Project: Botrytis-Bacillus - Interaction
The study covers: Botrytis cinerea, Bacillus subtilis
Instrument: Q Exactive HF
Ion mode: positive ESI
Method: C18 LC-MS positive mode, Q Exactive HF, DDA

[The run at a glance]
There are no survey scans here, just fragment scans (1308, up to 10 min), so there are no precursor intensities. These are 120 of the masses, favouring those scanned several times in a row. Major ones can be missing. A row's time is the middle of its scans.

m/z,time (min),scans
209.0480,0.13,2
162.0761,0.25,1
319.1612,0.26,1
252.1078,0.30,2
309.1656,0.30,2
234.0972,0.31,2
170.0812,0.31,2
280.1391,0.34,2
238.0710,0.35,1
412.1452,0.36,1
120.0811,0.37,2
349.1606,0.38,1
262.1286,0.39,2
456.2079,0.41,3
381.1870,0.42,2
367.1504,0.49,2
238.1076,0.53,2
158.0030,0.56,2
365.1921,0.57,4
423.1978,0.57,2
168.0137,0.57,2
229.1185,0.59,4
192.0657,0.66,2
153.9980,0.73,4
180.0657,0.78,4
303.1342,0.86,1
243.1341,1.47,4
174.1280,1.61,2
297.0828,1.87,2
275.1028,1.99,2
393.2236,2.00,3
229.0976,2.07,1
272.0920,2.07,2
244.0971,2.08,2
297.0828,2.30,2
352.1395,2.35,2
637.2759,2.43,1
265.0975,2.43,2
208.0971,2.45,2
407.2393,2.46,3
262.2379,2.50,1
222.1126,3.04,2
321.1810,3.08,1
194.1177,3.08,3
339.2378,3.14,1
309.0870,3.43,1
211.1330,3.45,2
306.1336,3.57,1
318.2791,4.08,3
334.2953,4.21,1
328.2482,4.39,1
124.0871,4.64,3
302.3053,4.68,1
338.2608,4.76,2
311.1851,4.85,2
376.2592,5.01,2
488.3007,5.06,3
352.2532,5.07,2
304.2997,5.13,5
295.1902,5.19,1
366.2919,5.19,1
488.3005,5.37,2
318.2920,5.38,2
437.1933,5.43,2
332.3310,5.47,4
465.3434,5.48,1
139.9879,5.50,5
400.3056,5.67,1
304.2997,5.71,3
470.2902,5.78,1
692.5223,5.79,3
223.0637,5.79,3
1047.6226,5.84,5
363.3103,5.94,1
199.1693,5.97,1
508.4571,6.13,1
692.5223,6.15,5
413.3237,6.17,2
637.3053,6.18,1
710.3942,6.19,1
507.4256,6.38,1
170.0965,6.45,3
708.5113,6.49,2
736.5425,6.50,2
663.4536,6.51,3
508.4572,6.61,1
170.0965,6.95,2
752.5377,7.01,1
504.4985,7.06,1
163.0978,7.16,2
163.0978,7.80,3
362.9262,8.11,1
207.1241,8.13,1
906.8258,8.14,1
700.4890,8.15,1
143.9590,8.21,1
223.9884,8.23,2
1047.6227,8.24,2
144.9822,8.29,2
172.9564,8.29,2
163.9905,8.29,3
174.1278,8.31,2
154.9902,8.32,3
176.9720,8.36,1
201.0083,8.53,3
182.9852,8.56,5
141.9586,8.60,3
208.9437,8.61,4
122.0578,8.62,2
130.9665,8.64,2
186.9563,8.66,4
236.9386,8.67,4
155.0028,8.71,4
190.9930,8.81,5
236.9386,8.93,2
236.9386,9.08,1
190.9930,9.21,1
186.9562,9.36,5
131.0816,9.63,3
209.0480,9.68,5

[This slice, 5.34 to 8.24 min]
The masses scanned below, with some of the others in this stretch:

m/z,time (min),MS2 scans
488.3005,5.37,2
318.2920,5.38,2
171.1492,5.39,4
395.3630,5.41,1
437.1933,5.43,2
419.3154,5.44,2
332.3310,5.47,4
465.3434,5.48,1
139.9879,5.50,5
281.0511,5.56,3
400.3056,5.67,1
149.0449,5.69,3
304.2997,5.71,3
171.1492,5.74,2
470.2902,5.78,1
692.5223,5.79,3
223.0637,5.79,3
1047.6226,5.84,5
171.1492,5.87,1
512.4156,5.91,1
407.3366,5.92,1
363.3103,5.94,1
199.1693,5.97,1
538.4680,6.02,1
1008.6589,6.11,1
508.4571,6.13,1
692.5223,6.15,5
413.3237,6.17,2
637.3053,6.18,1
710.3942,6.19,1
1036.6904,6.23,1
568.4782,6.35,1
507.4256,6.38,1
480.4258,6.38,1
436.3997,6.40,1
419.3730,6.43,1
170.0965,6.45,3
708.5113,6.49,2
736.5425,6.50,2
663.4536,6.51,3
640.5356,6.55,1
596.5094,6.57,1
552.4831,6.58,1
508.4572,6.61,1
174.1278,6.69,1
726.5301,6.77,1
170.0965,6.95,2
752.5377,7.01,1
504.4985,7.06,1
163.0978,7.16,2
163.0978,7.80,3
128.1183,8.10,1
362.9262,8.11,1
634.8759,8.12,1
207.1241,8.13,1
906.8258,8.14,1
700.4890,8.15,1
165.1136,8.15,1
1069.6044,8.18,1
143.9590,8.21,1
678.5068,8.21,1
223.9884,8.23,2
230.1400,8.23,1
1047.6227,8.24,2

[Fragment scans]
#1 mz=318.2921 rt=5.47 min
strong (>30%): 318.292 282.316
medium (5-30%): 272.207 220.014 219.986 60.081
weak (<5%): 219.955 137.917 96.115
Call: Best ion formula, uncertain: C19H41ClN+. A better scan would help confirm this. Estimated probability 0.89.
Peak assignments: 318.292 precursor; 282.316 C19H40N+ (loss of HCl); 60.081 C3H10N+

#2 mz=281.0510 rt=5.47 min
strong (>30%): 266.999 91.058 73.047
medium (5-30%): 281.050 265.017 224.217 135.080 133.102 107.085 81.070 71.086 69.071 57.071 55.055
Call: Reads as siloxane background ion. Estimated probability 0.95.

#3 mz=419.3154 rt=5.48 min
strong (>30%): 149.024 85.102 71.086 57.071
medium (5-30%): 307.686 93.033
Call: C26H43O4+; most likely C26H42O4 as [M+H]+. No structure assigned. Estimated probability 0.98. Likely class: Benzene and substituted derivatives.
Peak assignments: 149.024 C8H5O3+; 93.033 C6H5O+; 85.102 C6H13+; 71.086 C5H11+; 57.071 C4H9+

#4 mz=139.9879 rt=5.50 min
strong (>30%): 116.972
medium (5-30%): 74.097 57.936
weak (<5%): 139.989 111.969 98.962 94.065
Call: Reads as inorganic or metal-containing ion. Estimated probability 0.80.

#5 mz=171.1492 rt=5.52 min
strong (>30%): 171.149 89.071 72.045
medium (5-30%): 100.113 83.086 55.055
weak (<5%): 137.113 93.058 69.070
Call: C9H19N2O+; most likely C9H18N2O as [M+H]+. No structure assigned. Estimated probability 0.90.
Peak assignments: 171.149 precursor; 100.113 C6H14N+ (loss of C3H5NO); 89.071 C3H9N2O+ (loss of C6H10); 83.086 C6H11+ (loss of C3H8N2O); 72.045 C3H6NO+ (loss of C6H13N); 55.055 C4H7+
Chance of each structure for C9H18N2O [M+H]+: 3-Cyclohexyl-1,1-dimethylurea, CN(C)C(=O)NC1CCCCC1 (28%); other (72%)

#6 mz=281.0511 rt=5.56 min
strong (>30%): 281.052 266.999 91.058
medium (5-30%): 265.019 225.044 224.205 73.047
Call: Reads as siloxane background ion. Estimated probability 0.95.

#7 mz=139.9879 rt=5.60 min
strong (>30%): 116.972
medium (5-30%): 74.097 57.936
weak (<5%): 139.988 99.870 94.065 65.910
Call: Reads as inorganic or metal-containing ion. A better scan would help confirm this. Estimated probability 0.78.

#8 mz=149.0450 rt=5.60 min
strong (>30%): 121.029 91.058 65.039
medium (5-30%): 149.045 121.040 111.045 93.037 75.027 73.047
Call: Small ions: 121.040 C6H5N2O+, 111.045 C6H7O2+.

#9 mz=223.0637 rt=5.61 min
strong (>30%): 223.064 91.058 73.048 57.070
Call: Reads as metal adduct ion. A better scan would help confirm this. Estimated probability 0.82.

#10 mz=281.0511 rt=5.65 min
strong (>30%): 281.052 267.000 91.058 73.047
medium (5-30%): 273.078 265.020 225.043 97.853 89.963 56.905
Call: Reads as siloxane background ion. Estimated probability 0.95.

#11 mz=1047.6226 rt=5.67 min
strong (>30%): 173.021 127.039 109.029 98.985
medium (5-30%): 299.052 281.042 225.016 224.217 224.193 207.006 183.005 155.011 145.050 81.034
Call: Best ion formula, uncertain: C50H96O20P+. Estimated probability 0.70.
Peak assignments: 299.052 C9H16O9P+; 225.016 C6H10O7P+; 207.006 C6H8O6P+; 183.005 C4H8O6P+; 173.021 C3H10O6P+; 155.011 C3H8O5P+; 145.050 C6H9O4+; 127.039 C6H7O3+; 109.029 C6H5O2+; 98.985 H4O4P+; 81.034 C5H5O+
Chance of each structure for C50H95O20P [M+H]+: CCCCCCCCCCCCCCCC(=O)OCC(COC1OC(COC2OC(COP(=O)(O)OCC(O)CO)C(O)C(O)C2O)C(O)C(O)C1O)OC(=O)CCCCCCCCCCCCCCC (13%); other (87%)

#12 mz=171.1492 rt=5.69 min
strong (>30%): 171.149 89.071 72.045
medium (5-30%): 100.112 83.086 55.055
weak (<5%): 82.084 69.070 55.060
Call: C9H19N2O+; most likely C9H18N2O as [M+H]+. No structure assigned. Estimated probability 0.90.
Peak assignments: 171.149 precursor; 100.112 C6H14N+ (loss of C3H5NO); 89.071 C3H9N2O+ (loss of C6H10); 83.086 C6H11+ (loss of C3H8N2O); 72.045 C3H6NO+ (loss of C6H13N); 55.055 C4H7+
Chance of each structure for C9H18N2O [M+H]+: 3-Cyclohexyl-1,1-dimethylurea, CN(C)C(=O)NC1CCCCC1 (28%); other (72%)

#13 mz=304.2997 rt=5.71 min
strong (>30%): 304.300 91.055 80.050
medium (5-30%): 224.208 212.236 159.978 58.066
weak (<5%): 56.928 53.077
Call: [M]+ of C21H38N; a weak lead is Benzododecinium, CCCCCCCCCCCC[N+](C)(C)Cc1ccccc1 or something close to it. Estimated probability 0.68.
Peak assignments: 304.300 precursor; 91.055 C7H7+; 80.050 C5H6N+; 58.066 C3H8N+

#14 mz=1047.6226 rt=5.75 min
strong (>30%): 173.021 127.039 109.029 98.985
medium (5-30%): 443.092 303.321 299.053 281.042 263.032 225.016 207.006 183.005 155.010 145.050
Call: C50H96O20P+; most likely C50H95O20P as [M+H]+. No structure assigned. Estimated probability 0.70.
Peak assignments: 299.053 C9H16O9P+; 281.042 C9H14O8P+; 263.032 C9H12O7P+; 225.016 C6H10O7P+; 207.006 C6H8O6P+; 183.005 C4H8O6P+; 173.021 C3H10O6P+; 155.010 C3H8O5P+; 145.050 C6H9O4+; 127.039 C6H7O3+; 109.029 C6H5O2+; 98.985 H4O4P+
Chance of each structure for C50H95O20P [M+H]+: CCCCCCCCCCCCCCCC(=O)OCC(COC1OC(COC2OC(COP(=O)(O)OCC(O)CO)C(O)C(O)C2O)C(O)C(O)C1O)OC(=O)CCCCCCCCCCCCCCC (13%); other (87%)

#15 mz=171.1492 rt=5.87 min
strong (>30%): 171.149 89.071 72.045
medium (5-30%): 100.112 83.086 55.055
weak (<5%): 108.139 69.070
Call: C9H19N2O+; most likely C9H18N2O as [M+H]+. No structure assigned. Estimated probability 0.90.
Peak assignments: 171.149 precursor; 100.112 C6H14N+ (loss of C3H5NO); 89.071 C3H9N2O+ (loss of C6H10); 83.086 C6H11+ (loss of C3H8N2O); 72.045 C3H6NO+ (loss of C6H13N); 55.055 C4H7+
Chance of each structure for C9H18N2O [M+H]+: 3-Cyclohexyl-1,1-dimethylurea, CN(C)C(=O)NC1CCCCC1 (28%); other (72%)

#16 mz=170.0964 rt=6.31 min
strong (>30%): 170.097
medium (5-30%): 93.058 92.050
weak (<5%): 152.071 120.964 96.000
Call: Ion formula C12H12N+; adduct and structure open. Estimated probability 1.00.
Peak assignments: 170.097 precursor; 93.058 C6H7N+•; 92.050 C6H6N+ (loss of C6H6)

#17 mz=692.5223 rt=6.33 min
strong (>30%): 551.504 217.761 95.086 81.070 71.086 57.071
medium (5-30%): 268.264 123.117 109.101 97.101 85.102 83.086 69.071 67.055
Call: Lipid: PE 32:0 (C37H74NO8P, [M+H]+).
Peak assignments: 551.504 C35H67O4+; 268.264 C17H34NO+; 123.117 C9H15+; 109.101 C8H13+; 97.101 C7H13+; 95.086 C7H11+; 85.102 C6H13+; 83.086 C6H11+; 81.070 C6H9+; 71.086 C5H11+; 69.071 C5H9+; 67.055 C5H7+; 57.071 C4H9+

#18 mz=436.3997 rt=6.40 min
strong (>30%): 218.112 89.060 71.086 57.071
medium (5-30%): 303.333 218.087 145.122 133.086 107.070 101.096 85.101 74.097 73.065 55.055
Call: [M+NH4]+ of C24H50O5; a weak lead is 1-[2-[2-[2-(2-butoxyethoxy)ethoxy]ethoxy]ethoxy]dodecane, CCCCCCCCCCCCOCCOCCOCCOCCOCCCC or something close to it. Estimated probability 0.60. Likely class: Organooxygen compounds.
Peak assignments: 145.122 C8H17O2+; 107.070 C4H11O3+; 101.096 C6H13O+; 85.101 C6H13+; 73.065 C4H9O+; 71.086 C5H11+; 57.071 C4H9+; 55.055 C4H7+

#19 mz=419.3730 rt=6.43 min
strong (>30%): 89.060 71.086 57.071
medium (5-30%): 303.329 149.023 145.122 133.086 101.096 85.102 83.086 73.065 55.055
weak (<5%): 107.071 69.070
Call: Comes out with scan 18, and together they fit one molecule, C24H50O5, as [M+NH4]+ there and [M+H]+ here. That would make the ion C24H51O5+.
Peak assignments: 145.122 C8H17O2+; 101.096 C6H13O+; 85.102 C6H13+; 83.086 C6H11+; 73.065 C4H9O+; 71.086 C5H11+; 69.070 C5H9+; 57.071 C4H9+; 55.055 C4H7+
Chance of each structure for C24H50O5 [M+H]+: 2-[2-[2-(2-hexadecoxyethoxy)ethoxy]ethoxy]ethanol, CCCCCCCCCCCCCCCCOCCOCCOCCOCCO (49%); other (51%)

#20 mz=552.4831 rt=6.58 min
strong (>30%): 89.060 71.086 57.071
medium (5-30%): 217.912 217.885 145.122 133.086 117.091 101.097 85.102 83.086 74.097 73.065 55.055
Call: C30H66NO7+; most likely C30H62O7 as [M+NH4]+. No structure assigned. Estimated probability 0.98.
Peak assignments: 145.122 C8H17O2+; 117.091 C6H13O2+; 101.097 C6H13O+; 85.102 C6H13+; 83.086 C6H11+; 73.065 C4H9O+; 71.086 C5H11+; 57.071 C4H9+; 55.055 C4H7+
Chance of each structure for C30H62O7 [M+NH4]+: CCCCCCCCCCCCCCCCCCOCCOCCOCCOCCOCCOCCO (15%); CCCCCCCCCCCCCCOCCOCCOCCOCCOCCOCCOCCCC (in silico) (15%); other (70%)

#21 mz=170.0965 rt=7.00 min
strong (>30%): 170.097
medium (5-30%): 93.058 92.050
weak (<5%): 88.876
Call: Ion formula C12H12N+; adduct and structure open. Estimated probability 1.00.
Peak assignments: 170.097 precursor; 93.058 C6H7N+•; 92.050 C6H6N+ (loss of C6H6)

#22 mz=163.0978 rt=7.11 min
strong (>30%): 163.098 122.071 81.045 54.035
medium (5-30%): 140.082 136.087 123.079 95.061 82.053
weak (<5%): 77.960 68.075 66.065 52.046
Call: Ion formula C8H11N4+; adduct and structure open. Estimated probability 1.00.
Peak assignments: 163.098 precursor; 136.087 C7H10N3+ (loss of HCN); 123.079 C6H9N3+•; 122.071 C6H8N3+ (loss of C2H3N); 95.061 C5H7N2+ (loss of C3H4N2); 81.045 C4H5N2+ (loss of C4H6N2); 54.035 C3H4N+

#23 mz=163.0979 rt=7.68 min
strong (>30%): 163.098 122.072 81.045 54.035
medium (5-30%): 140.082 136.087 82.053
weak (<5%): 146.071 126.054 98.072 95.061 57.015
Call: Ion formula C8H11N4+; adduct and structure open. Estimated probability 1.00.
Peak assignments: 163.098 precursor; 136.087 C7H10N3+ (loss of HCN); 122.072 C6H8N3+ (loss of C2H3N); 81.045 C4H5N2+ (loss of C4H6N2); 54.035 C3H4N+

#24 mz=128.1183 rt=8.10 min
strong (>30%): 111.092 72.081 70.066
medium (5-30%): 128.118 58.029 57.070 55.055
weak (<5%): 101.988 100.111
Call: C6H14N3+; most likely C6H13N3 as [M+H]+. No structure assigned. Estimated probability 0.93.
Peak assignments: 128.118 precursor; 111.092 C6H11N2+ (loss of NH3); 72.081 C4H10N+ (loss of C2H4N2); 70.066 C4H8N+ (loss of C2H6N2); 57.070 C4H9+ (loss of C2H5N3); 55.055 C4H7+ (loss of C2H7N3)

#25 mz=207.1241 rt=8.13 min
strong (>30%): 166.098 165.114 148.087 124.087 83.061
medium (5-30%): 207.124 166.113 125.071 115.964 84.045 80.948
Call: Ion formula C10H15N4O+; adduct and structure open. Estimated probability 1.00.
Peak assignments: 207.124 precursor; 166.098 C8H12N3O+ (loss of C2H3N); 165.114 C8H13N4+ (loss of C2H2O); 148.087 C8H10N3+ (loss of C2H5NO); 125.071 C6H9N2O+ (loss of C4H6N2); 124.087 C6H10N3+ (loss of C4H5NO); 84.045 C4H6NO+; 83.061 C4H7N2+

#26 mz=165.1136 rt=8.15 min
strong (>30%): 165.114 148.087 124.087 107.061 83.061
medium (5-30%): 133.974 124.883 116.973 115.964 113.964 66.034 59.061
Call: Ion formula C8H13N4+; adduct and structure open. Estimated probability 1.00.
Peak assignments: 165.114 precursor; 148.087 C8H10N3+ (loss of NH3); 124.087 C6H10N3+ (loss of C2H3N); 107.061 C6H7N2+ (loss of C2H6N2); 83.061 C4H7N2+ (loss of C4H6N2); 66.034 C4H4N+ (loss of C4H9N3); 59.061 C2H7N2+

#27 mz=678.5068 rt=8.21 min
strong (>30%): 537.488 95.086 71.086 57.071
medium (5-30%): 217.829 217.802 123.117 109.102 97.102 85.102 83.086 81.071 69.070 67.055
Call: Fragments are those of a phosphatidylethanolamine. Mass fits PE 31:0, C36H72NO8P, as [M+H]+. Sum composition; the individual chains are not resolved.
Peak assignments: 537.488 C34H65O4+; 123.117 C9H15+; 109.102 C8H13+; 97.102 C7H13+; 95.086 C7H11+; 85.102 C6H13+; 83.086 C6H11+; 81.071 C6H9+; 71.086 C5H11+; 69.070 C5H9+; 67.055 C5H7+; 57.071 C4H9+

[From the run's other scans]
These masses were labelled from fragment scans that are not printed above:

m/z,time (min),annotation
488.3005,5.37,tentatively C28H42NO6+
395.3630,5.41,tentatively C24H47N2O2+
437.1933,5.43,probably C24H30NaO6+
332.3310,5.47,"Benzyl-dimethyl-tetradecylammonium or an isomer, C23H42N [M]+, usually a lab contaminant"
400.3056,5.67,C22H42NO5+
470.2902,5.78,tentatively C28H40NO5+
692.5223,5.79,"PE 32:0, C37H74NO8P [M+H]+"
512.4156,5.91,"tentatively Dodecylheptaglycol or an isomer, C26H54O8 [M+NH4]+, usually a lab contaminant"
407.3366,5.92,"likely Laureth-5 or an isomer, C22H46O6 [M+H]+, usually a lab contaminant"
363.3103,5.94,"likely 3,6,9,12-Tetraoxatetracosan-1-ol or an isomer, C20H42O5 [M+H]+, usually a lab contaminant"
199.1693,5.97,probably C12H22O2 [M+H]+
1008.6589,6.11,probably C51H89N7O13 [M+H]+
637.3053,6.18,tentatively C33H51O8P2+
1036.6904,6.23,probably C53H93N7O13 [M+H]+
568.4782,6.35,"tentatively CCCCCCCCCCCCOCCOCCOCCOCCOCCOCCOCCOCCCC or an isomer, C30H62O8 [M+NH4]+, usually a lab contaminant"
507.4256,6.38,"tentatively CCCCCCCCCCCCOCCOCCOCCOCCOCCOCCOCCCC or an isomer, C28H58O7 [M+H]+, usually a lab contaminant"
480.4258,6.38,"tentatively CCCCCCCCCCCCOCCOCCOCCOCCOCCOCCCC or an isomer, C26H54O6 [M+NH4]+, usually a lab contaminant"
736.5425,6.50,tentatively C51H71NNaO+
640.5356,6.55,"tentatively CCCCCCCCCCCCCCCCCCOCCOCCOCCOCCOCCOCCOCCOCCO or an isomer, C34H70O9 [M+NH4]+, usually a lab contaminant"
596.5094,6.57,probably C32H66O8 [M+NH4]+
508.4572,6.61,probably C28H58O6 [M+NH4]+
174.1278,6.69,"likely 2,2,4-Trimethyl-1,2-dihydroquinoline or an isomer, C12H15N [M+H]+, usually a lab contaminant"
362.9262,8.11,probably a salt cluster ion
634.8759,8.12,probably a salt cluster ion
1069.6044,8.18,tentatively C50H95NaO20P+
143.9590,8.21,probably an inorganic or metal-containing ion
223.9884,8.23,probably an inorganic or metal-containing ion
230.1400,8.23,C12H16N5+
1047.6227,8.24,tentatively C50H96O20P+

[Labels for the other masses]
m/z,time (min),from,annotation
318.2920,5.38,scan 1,tentatively C19H41ClN+
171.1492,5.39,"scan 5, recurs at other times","probably C9H18N2O [M+H]+ (perhaps background, or a peak's tail)"
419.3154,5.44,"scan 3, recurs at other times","probably C26H42O4 [M+H]+ (perhaps background, or a peak's tail)"
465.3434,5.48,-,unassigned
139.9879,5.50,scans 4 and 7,probably an inorganic or metal-containing ion
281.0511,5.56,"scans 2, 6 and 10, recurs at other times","probably a siloxane background ion (perhaps background, or a peak's tail)"
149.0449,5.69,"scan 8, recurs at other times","unassigned (perhaps background, or a peak's tail)"
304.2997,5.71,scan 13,"tentatively Benzododecinium or an isomer, C21H38N [M]+, usually a lab contaminant"
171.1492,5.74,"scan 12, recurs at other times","probably C9H18N2O [M+H]+ (perhaps background, or a peak's tail)"
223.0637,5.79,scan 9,probably a metal adduct ion
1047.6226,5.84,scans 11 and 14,probably C50H95O20P [M+H]+
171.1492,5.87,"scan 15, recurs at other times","probably C9H18N2O [M+H]+ (perhaps background, or a peak's tail)"
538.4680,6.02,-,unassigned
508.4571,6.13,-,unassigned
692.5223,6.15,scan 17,"PE 32:0, C37H74NO8P [M+H]+"
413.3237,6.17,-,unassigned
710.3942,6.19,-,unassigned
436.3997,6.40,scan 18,"tentatively 1-[2-[2-[2-(2-butoxyethoxy)ethoxy]ethoxy]ethoxy]dodecane or an isomer, C24H50O5 [M+NH4]+, usually a lab contaminant"
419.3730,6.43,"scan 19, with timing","probably [M+H]+ of the molecule that gives 436.3997 (C24H50O5), usually a lab contaminant"
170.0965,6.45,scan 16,C12H12N+
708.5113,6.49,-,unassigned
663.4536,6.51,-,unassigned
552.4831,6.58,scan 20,probably C30H62O7 [M+NH4]+
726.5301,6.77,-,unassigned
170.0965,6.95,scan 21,C12H12N+
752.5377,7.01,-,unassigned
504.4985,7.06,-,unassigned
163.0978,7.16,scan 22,C8H11N4+
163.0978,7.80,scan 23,C8H11N4+
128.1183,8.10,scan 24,probably C6H13N3 [M+H]+
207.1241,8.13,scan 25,C10H15N4O+
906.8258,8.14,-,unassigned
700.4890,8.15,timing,probably [M+Na]+ of the molecule that gives 678.5068 (PE 31:0)
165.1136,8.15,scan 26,C8H13N4+
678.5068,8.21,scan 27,"PE 31:0, C36H72NO8P [M+H]+"

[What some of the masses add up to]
- At 6.40 min, 2 masses probably come from one molecule, tentatively 1-[2-[2-[2-(2-butoxyethoxy)ethoxy]ethoxy]ethoxy]dodecane or an isomer (C24H50O5), usually a lab contaminant: 436.3997 [M+NH4]+ and 419.3730 [M+H]+.
- At 8.21 min, 2 masses probably come from one molecule, PE 31:0 (C36H72NO8P): 678.5068 [M+H]+ and 700.4890 [M+Na]+.